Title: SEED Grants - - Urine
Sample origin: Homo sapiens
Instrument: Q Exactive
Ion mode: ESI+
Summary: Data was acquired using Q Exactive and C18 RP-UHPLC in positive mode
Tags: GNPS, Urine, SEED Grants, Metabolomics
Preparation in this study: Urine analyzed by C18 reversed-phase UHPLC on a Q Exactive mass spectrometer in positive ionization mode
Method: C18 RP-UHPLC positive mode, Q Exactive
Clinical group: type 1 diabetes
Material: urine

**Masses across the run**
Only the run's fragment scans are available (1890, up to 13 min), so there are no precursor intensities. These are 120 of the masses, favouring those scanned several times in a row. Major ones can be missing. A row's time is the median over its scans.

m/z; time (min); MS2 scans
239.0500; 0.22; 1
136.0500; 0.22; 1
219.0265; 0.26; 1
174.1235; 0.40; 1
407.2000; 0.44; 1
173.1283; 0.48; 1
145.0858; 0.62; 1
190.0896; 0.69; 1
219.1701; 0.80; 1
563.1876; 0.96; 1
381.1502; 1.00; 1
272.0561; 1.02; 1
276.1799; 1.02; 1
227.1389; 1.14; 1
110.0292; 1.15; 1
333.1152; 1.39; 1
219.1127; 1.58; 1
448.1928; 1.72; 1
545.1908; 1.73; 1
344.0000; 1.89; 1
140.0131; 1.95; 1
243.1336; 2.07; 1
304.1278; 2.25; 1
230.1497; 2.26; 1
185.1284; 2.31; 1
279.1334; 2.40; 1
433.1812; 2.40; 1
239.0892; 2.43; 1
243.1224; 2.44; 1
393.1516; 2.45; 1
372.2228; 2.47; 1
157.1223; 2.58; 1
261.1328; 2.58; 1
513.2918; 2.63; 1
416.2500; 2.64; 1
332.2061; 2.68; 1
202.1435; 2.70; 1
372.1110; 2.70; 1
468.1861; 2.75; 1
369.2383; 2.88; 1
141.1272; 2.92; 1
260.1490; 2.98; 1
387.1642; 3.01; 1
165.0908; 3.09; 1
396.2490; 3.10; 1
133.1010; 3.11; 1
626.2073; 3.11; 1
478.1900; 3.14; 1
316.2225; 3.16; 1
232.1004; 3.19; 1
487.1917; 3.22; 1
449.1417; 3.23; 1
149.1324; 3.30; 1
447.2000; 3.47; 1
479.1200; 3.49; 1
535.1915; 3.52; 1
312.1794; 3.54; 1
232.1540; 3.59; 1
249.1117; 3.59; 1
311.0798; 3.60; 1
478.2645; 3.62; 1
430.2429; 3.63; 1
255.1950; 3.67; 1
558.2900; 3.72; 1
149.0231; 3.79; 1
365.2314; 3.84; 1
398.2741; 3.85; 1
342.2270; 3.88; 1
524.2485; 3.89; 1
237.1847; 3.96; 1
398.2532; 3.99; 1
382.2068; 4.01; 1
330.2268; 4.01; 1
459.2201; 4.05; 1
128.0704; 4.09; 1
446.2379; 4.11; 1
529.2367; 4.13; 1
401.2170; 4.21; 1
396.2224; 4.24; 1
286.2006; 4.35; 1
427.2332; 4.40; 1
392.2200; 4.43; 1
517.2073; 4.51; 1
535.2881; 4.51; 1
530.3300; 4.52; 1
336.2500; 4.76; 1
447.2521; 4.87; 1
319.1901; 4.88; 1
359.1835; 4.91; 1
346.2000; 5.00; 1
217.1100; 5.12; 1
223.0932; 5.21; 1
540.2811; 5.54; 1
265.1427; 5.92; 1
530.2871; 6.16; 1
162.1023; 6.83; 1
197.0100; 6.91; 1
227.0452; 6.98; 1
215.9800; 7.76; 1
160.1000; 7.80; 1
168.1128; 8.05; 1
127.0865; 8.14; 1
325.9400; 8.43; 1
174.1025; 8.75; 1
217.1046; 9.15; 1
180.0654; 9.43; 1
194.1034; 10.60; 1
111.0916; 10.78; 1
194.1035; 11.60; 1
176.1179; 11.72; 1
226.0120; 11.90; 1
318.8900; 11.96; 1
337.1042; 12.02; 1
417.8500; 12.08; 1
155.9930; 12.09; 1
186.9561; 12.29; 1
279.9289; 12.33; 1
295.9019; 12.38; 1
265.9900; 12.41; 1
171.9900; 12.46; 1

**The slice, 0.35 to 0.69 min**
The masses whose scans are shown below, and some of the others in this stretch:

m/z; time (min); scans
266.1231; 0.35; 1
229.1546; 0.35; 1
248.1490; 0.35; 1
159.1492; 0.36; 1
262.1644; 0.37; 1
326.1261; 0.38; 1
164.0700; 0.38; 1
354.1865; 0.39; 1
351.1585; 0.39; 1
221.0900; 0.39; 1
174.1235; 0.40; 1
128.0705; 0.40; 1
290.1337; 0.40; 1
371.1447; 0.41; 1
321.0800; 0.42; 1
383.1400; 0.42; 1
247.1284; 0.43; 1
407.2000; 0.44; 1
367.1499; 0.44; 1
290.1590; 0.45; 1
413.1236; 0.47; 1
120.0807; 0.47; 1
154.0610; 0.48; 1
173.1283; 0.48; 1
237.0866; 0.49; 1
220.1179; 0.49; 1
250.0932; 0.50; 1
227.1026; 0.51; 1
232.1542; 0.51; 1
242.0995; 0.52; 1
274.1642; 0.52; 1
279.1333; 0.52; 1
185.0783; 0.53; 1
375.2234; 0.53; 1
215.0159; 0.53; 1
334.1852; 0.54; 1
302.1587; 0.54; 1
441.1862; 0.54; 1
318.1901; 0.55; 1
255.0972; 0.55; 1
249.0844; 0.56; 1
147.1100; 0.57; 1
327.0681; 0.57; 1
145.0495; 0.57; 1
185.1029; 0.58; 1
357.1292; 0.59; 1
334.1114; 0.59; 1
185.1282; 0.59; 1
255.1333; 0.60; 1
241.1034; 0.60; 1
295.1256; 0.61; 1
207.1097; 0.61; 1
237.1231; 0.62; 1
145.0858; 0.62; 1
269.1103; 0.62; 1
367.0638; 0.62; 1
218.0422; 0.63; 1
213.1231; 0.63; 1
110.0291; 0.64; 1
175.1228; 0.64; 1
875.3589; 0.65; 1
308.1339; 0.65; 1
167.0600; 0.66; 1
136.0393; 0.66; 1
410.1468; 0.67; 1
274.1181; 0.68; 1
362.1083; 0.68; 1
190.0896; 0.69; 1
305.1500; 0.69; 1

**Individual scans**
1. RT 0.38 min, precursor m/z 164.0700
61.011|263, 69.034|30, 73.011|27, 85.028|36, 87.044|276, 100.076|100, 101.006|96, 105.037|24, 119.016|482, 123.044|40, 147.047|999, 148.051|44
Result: Tentative composition C9H10NO2+. This scan alone may not settle the call.

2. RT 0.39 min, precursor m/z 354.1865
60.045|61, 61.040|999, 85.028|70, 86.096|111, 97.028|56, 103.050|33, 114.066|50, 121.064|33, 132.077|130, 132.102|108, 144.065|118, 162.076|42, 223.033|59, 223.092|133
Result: Small ions: 144.065 C6H10NO3+, 132.102 C6H14NO2+, 97.028 C5H5O2+, 86.096 C5H12N+, 85.028 C4H5O2+, 60.045 C2H6NO+. Ranked ion formulas (unconfirmed): C13H28N3O8+, score 0.48. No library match.

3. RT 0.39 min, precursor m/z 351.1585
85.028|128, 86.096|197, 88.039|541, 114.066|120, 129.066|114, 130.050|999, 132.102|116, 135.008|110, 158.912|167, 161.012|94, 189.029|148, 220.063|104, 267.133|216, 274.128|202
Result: Small ions: 130.050 C5H8NO3+, 129.066 C5H9N2O2+, 114.066 C4H8N3O+, 88.039 C3H6NO2+, 86.096 C5H12N+, 85.028 C4H5O2+. Ranked ion formulas (unconfirmed): C14H27N2O6S+, score 0.13. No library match.

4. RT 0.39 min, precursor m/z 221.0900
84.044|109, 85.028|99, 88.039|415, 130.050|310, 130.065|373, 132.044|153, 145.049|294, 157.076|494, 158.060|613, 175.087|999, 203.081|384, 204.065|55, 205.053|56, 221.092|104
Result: Likely formula C11H12N2O3 ([M+H]+, ion C11H13N2O3+). (p = 0.79).
Assigned peaks:
  84.044: C4H6NO+
  85.028: C4H5O2+
  88.039: C3H6NO2+
  130.050: C5H8NO3+
  130.065: C9H8N+
  132.044: C8H6NO+
  157.076: C10H9N2+
  158.060: C10H8NO+
  175.087: C10H11N2O+
  203.081: C11H11N2O2+
  204.065: C11H10NO3+
  221.092: C11H13N2O3+ precursor

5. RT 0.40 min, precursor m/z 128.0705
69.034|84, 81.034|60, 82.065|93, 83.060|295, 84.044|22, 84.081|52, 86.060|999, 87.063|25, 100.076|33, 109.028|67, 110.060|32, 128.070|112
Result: Likely formula C6H9NO2 ([M+H]+, ion C6H10NO2+). (p = 0.75).
Assigned peaks:
  69.034: C4H5O+
  81.034: C5H5O+
  82.065: C5H8N+
  84.081: C5H10N+
  86.060: C4H8NO+
  128.070: C6H10NO2+ precursor

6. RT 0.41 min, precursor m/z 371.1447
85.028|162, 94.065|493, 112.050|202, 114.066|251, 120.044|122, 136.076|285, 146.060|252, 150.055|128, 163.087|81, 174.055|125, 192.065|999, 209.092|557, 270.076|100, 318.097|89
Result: [M+H]+ of C16H22N2O8; best candidate, uncertain: NC(CC(=O)c1ccccc1NC1OC(CO)C(O)C(O)C1O)C(=O)O. (p = 0.62). Class: Organooxygen compounds.
Assigned peaks:
  85.028: C4H5O2+
  94.065: C6H8N+
  120.044: C7H6NO+
  136.076: C8H10NO+
  146.060: C9H8NO+
  150.055: C8H8NO2+
  163.087: C9H11N2O+
  174.055: C10H8NO2+
  192.065: C10H10NO3+
  209.092: C10H13N2O3+
  270.076: C15H12NO4+
  318.097: C16H16NO6+
Chance of each structure for C16H22N2O8 [M+H]+:
  NC(CC(=O)c1ccccc1NC1OC(CO)C(O)C(O)C1O)C(=O)O 0.62
  not listed 0.38

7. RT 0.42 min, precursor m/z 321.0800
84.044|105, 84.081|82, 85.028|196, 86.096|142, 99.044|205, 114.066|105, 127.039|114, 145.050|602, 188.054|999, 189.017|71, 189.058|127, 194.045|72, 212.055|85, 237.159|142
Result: Small ions: 127.039 C6H7O3+, 114.066 C4H8N3O+, 99.044 C5H7O2+, 86.096 C5H12N+, 85.028 C4H5O2+, 84.081 C5H10N+, 84.044 C4H6NO+. Ranked ion formulas (unconfirmed): C11H12F3N4O4+, score 0.08. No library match.

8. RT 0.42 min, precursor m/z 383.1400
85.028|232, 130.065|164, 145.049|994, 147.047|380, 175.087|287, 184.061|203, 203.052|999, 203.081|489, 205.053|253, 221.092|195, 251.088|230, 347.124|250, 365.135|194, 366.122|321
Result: Small ions: 130.065 C9H8N+, 85.028 C4H5O2+. No formula scored well. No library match.

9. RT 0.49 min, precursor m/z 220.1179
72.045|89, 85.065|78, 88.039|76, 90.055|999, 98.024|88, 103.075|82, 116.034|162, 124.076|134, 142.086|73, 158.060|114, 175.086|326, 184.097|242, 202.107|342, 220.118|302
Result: Likely pantothenic acid, CC(C)(CO)C(O)C(=O)NCCC(=O)O (C9H17NO5, [M+H]+). (p = 0.84).
Assigned peaks:
  72.045: C3H6NO+
  85.065: C5H9O+
  88.039: C3H6NO2+
  90.055: C3H8NO2+
  98.024: C4H4NO2+
  103.075: C5H11O2+ (*C(O)C(C)(C)CO)
  116.034: C4H6NO3+ (*C(=O)NCCC(=O)O)
  124.076: C7H10NO+
  142.086: C7H12NO2+
  184.097: C9H14NO3+
  202.107: C9H16NO4+
  220.118: C9H18NO5+ precursor
Chance of each structure for C9H17NO5 [M+H]+:
  pantothenic acid, CC(C)(CO)C(O)C(=O)NCCC(=O)O 0.84
  not listed 0.16

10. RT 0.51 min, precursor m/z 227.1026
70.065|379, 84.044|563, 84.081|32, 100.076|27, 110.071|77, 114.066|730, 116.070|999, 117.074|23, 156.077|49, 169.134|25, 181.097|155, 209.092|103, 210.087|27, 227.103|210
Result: Tentatively PyroGlu-Pro, O=C1CCC(C(=O)N2CCCC2C(=O)O)N1 or a related isomer (C10H14N2O4, [M+H]+). (p = 0.56). Class: Carboxylic acids and derivatives.
Assigned peaks:
  70.065: C4H8N+
  84.044: C4H6NO+
  116.070: C5H10NO2+
  181.097: C9H13N2O2+
  209.092: C10H13N2O3+
  227.103: C10H15N2O4+ precursor

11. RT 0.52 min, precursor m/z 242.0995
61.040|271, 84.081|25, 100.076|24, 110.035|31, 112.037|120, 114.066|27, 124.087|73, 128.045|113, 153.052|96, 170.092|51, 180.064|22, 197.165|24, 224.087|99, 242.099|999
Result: Elutes with scan 9, and the two masses fit one molecule, C9H17NO5, as [M+H]+ there and [M+Na]+ here. So this ion is probably C9H17NNaO5+.

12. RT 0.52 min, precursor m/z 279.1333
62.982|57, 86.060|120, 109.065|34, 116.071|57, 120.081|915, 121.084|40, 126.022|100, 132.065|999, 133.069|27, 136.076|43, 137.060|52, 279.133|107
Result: Tentatively NC(Cc1ccccc1)C(=O)N1CC(O)CC1C(=O)O or a related isomer (C14H18N2O4, [M+H]+). (p = 0.70). Class: Carboxylic acids and derivatives.
Assigned peaks:
  86.060: C4H8NO+
  116.071: C5H10NO2+
  120.081: C8H10N+
  132.065: C5H10NO3+
  136.076: C8H10NO+
  137.060: C8H9O2+
  279.133: C14H19N2O4+ precursor

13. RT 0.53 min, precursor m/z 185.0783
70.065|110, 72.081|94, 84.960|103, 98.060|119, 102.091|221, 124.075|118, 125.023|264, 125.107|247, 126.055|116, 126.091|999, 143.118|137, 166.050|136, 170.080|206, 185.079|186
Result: Small ions: 126.055 C6H8NO2+, 125.023 C6H5O3+. No formula scored well. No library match.

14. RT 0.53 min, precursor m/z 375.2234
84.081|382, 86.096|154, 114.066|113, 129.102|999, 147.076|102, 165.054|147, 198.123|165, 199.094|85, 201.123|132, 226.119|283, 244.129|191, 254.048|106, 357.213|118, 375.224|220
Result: Tentatively Leu-Lys-Asp, CC(C)CC(N)C(=O)NC(CCCCN)C(=O)NC(CC(=O)O)C(=O)O or a related isomer (C16H30N4O6, [M+H]+). (p = 0.50).
Assigned peaks:
  84.081: C5H10N+
  86.096: C5H12N+
  114.066: C4H8N3O+
  129.102: C6H13N2O+
  147.076: C5H11N2O3+
  165.054: C9H9O3+
  198.123: C9H16N3O2+
  201.123: C9H17N2O3+
  226.119: C10H16N3O3+
  244.129: C10H18N3O4+
  357.213: C16H29N4O5+
  375.224: C16H31N4O6+ precursor

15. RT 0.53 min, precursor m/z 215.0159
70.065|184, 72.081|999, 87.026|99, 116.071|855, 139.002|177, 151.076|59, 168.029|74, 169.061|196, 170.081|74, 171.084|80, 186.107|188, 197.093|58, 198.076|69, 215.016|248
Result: No formula scored well. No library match.

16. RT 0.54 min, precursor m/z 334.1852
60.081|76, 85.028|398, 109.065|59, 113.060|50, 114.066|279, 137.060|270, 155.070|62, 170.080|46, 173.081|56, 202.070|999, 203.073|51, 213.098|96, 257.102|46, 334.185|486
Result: Composition C15H28NO7+; not identified further.

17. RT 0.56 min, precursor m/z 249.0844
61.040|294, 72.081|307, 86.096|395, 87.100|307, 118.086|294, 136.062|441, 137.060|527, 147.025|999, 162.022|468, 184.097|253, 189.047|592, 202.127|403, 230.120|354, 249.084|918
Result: Elutes with scan 10, and together they fit one molecule, C10H14N2O4, as [M+H]+ there and [M+Na]+ here. The ion is then C10H14N2NaO4+.

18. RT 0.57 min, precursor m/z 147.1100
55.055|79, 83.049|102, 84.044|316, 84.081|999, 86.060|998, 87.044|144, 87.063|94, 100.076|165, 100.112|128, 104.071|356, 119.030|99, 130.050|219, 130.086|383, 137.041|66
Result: No formula scored well. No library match.

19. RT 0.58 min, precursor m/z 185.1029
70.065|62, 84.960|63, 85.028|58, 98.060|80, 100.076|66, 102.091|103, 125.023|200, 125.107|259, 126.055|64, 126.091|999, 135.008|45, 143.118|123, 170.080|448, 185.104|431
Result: Likely formula C7H12N4O2 ([M+H]+, ion C7H13N4O2+).

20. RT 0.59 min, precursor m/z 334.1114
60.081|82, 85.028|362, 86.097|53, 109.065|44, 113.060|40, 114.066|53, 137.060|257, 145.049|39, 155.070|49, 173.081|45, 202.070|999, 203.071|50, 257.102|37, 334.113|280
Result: Likely formula C12H17N5O5 ([M+Na]+, ion C12H17N5NaO5+). (p = 0.75).
Assigned peaks:
  60.081: C3H10N+
  85.028: C4H5O2+
  86.097: C5H12N+
  109.065: C7H9O+
  113.060: C6H9O2+
  114.066: C4H8N3O+
  137.060: C8H9O2+
  155.070: C8H11O3+
  173.081: C8H13O4+
  202.070: C7H9N5NaO+
  334.113: C12H17N5NaO5+ precursor
Chance of each structure for C12H17N5O5 [M+Na]+:
  N2,N2-Dimethylguanosine, CN(C)c1nc2c(ncn2C2OC(CO)C(O)C2O)c(=O)[nH]1 0.23
  not listed 0.77

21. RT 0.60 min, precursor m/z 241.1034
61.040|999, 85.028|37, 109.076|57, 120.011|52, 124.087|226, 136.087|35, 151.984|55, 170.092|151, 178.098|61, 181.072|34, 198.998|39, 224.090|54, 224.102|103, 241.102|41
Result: Neutral losses: C6H12O6 to 61.040. No formula scored well. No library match.

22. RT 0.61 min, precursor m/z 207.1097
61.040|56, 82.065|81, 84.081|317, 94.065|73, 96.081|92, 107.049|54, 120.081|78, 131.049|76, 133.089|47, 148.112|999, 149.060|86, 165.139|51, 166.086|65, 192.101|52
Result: Composition C9H16N2NaO2+; not identified further. Another ion of the same compound would help confirm this. Some main peaks are unassigned, so the spectrum may be mixed.

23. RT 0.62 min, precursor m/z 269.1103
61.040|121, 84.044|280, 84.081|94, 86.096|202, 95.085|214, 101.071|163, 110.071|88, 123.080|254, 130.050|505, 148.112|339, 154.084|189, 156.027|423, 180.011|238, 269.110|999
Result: Tentative composition C10H18N2NaO5+. Another ion of the same compound would help confirm this. (p = 0.74).
Assigned peaks:
  84.044: C4H6NO+
  84.081: C5H10N+
  86.096: C5H12N+
  95.085: C7H11+
  101.071: C4H9N2O+
  123.080: C8H11O+
  130.050: C5H8NO3+
  154.084: C6H13NNaO2+
  156.027: C4H7NNaO4+
  269.110: C10H18N2NaO5+ precursor

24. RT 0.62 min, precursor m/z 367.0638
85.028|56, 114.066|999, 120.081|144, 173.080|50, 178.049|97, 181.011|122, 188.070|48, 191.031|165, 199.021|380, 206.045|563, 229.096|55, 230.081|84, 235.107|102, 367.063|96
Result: Neutral losses: C6H8O6 to 191.031. Small ions: 120.081 C8H10N+, 114.066 C4H8N3O+, 85.028 C4H5O2+. No formula scored well. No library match.

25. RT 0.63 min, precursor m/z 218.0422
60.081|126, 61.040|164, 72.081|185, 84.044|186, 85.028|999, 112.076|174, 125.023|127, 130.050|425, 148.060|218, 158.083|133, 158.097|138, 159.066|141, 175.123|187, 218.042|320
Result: Small ions: 130.050 C5H8NO3+, 125.023 C6H5O3+, 85.028 C4H5O2+, 84.044 C4H6NO+, 60.081 C3H10N+. No formula scored well. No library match.

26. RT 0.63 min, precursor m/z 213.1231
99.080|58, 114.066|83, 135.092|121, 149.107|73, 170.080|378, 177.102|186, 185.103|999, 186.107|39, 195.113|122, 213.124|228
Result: Likely formula C10H16N2O3 ([M+H]+, ion C10H17N2O3+).

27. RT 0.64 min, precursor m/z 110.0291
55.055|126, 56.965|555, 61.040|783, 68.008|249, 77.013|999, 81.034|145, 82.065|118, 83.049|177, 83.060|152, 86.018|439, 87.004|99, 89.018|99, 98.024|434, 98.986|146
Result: No formula scored well. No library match.

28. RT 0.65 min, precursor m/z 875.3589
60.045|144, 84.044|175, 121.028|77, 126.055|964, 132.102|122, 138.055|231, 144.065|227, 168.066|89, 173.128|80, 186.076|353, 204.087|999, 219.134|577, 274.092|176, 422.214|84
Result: Tentative composition C34H59N4O22+. (p = 0.68).
Assigned peaks:
  60.045: C2H6NO+
  84.044: C4H6NO+
  121.028: C7H5O2+
  126.055: C6H8NO2+
  132.102: C6H14NO2+
  138.055: C7H8NO2+
  144.065: C6H10NO3+
  168.066: C8H10NO3+
  173.128: C8H17N2O2+
  186.076: C8H12NO4+
  204.087: C8H14NO5+
  219.134: C9H19N2O4+
  274.092: C11H16NO7+
  422.214: C17H32N3O9+

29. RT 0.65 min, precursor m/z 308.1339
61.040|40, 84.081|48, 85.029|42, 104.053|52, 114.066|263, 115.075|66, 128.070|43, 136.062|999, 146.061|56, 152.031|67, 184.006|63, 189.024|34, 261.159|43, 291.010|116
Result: Small ions: 136.062 C5H6N5+, 115.075 C6H11O2+, 114.066 C4H8N3O+. No formula scored well. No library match.

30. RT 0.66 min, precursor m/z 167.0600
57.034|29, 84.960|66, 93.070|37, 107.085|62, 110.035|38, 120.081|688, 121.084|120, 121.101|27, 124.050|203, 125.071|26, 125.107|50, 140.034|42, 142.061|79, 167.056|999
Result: No formula scored well. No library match.

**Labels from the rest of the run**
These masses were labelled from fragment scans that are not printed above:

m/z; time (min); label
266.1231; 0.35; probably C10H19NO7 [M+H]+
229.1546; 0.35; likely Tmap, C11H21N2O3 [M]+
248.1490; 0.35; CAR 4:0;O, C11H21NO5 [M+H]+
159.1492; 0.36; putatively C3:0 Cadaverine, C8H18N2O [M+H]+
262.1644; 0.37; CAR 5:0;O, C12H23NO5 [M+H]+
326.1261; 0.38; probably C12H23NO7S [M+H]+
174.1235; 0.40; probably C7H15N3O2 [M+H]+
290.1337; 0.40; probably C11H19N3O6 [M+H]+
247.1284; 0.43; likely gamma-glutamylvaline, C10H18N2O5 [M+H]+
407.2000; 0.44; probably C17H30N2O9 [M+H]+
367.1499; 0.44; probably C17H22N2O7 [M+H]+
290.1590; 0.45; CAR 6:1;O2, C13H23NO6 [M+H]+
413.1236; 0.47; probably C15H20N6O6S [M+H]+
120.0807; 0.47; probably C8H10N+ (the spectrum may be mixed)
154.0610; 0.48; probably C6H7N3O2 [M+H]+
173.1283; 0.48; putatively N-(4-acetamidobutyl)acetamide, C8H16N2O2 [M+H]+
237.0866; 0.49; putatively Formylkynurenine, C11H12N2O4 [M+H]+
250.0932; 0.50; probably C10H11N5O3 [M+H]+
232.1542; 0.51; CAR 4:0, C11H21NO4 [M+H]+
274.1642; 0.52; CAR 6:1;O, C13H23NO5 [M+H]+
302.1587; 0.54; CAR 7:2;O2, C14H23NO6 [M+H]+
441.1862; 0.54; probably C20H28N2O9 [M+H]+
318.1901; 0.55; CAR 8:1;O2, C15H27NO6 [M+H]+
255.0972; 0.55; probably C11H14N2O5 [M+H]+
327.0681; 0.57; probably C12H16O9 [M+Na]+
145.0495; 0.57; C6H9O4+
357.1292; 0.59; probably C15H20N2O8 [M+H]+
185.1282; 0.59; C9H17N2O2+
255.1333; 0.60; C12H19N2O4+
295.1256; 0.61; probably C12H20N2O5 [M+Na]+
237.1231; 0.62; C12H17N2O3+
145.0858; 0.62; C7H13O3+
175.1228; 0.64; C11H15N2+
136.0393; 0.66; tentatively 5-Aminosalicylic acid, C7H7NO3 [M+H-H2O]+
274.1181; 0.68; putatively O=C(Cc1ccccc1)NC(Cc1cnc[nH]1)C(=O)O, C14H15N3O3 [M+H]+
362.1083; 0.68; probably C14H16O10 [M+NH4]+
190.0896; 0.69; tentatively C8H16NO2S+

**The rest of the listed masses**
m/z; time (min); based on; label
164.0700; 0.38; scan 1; tentatively C9H10NO2+
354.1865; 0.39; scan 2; unknown
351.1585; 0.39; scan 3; unknown
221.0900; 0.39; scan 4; probably C11H12N2O3 [M+H]+
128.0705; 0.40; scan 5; probably C6H9NO2 [M+H]+
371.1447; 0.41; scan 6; tentatively NC(CC(=O)c1ccccc1NC1OC(CO)C(O)C(O)C1O)C(=O)O, C16H22N2O8 [M+H]+
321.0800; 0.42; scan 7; unknown
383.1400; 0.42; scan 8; unknown
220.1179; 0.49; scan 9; likely pantothenic acid, C9H17NO5 [M+H]+
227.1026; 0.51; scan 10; tentatively PyroGlu-Pro or an isomer, C10H14N2O4 [M+H]+
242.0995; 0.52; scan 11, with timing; probably [M+Na]+ of the molecule that gives 220.1179 (likely pantothenic acid)
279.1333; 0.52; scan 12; tentatively NC(Cc1ccccc1)C(=O)N1CC(O)CC1C(=O)O or an isomer, C14H18N2O4 [M+H]+
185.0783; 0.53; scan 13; unknown
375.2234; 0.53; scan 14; tentatively Leu-Lys-Asp or an isomer, C16H30N4O6 [M+H]+
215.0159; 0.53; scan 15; unknown
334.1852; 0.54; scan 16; probably C15H28NO7+
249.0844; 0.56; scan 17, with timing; probably [M+Na]+ of the molecule that gives 227.1026 (tentatively PyroGlu-Pro or an isomer)
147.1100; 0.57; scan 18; unknown
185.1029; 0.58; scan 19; probably C7H12N4O2 [M+H]+
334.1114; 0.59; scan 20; probably C12H17N5O5 [M+Na]+
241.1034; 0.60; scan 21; unknown
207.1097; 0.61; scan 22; probably C9H16N2NaO2+ (the spectrum may be mixed)
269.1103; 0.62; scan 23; tentatively C10H18N2NaO5+
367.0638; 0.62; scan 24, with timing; probably [M+Na]+ of the molecule that gives 362.1083 (C14H16O10)
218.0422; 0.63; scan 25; unknown
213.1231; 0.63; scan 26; probably C10H16N2O3 [M+H]+
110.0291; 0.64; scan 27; unknown
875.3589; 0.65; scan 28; tentatively C34H59N4O22+
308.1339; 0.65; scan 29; unknown
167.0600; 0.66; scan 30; unknown
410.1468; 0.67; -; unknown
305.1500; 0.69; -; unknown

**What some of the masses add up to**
- At 0.49 min, 2 masses probably come from one molecule, likely pantothenic acid (C9H17NO5): 220.1179 [M+H]+ and 242.0995 [M+Na]+.
- At 0.51 min, 2 masses probably come from one molecule, tentatively PyroGlu-Pro or an isomer (C10H14N2O4): 227.1026 [M+H]+ and 249.0844 [M+Na]+.
- At 0.68 min, 2 masses probably come from one molecule, C14H16O10: 362.1083 [M+NH4]+ and 367.0638 [M+Na]+.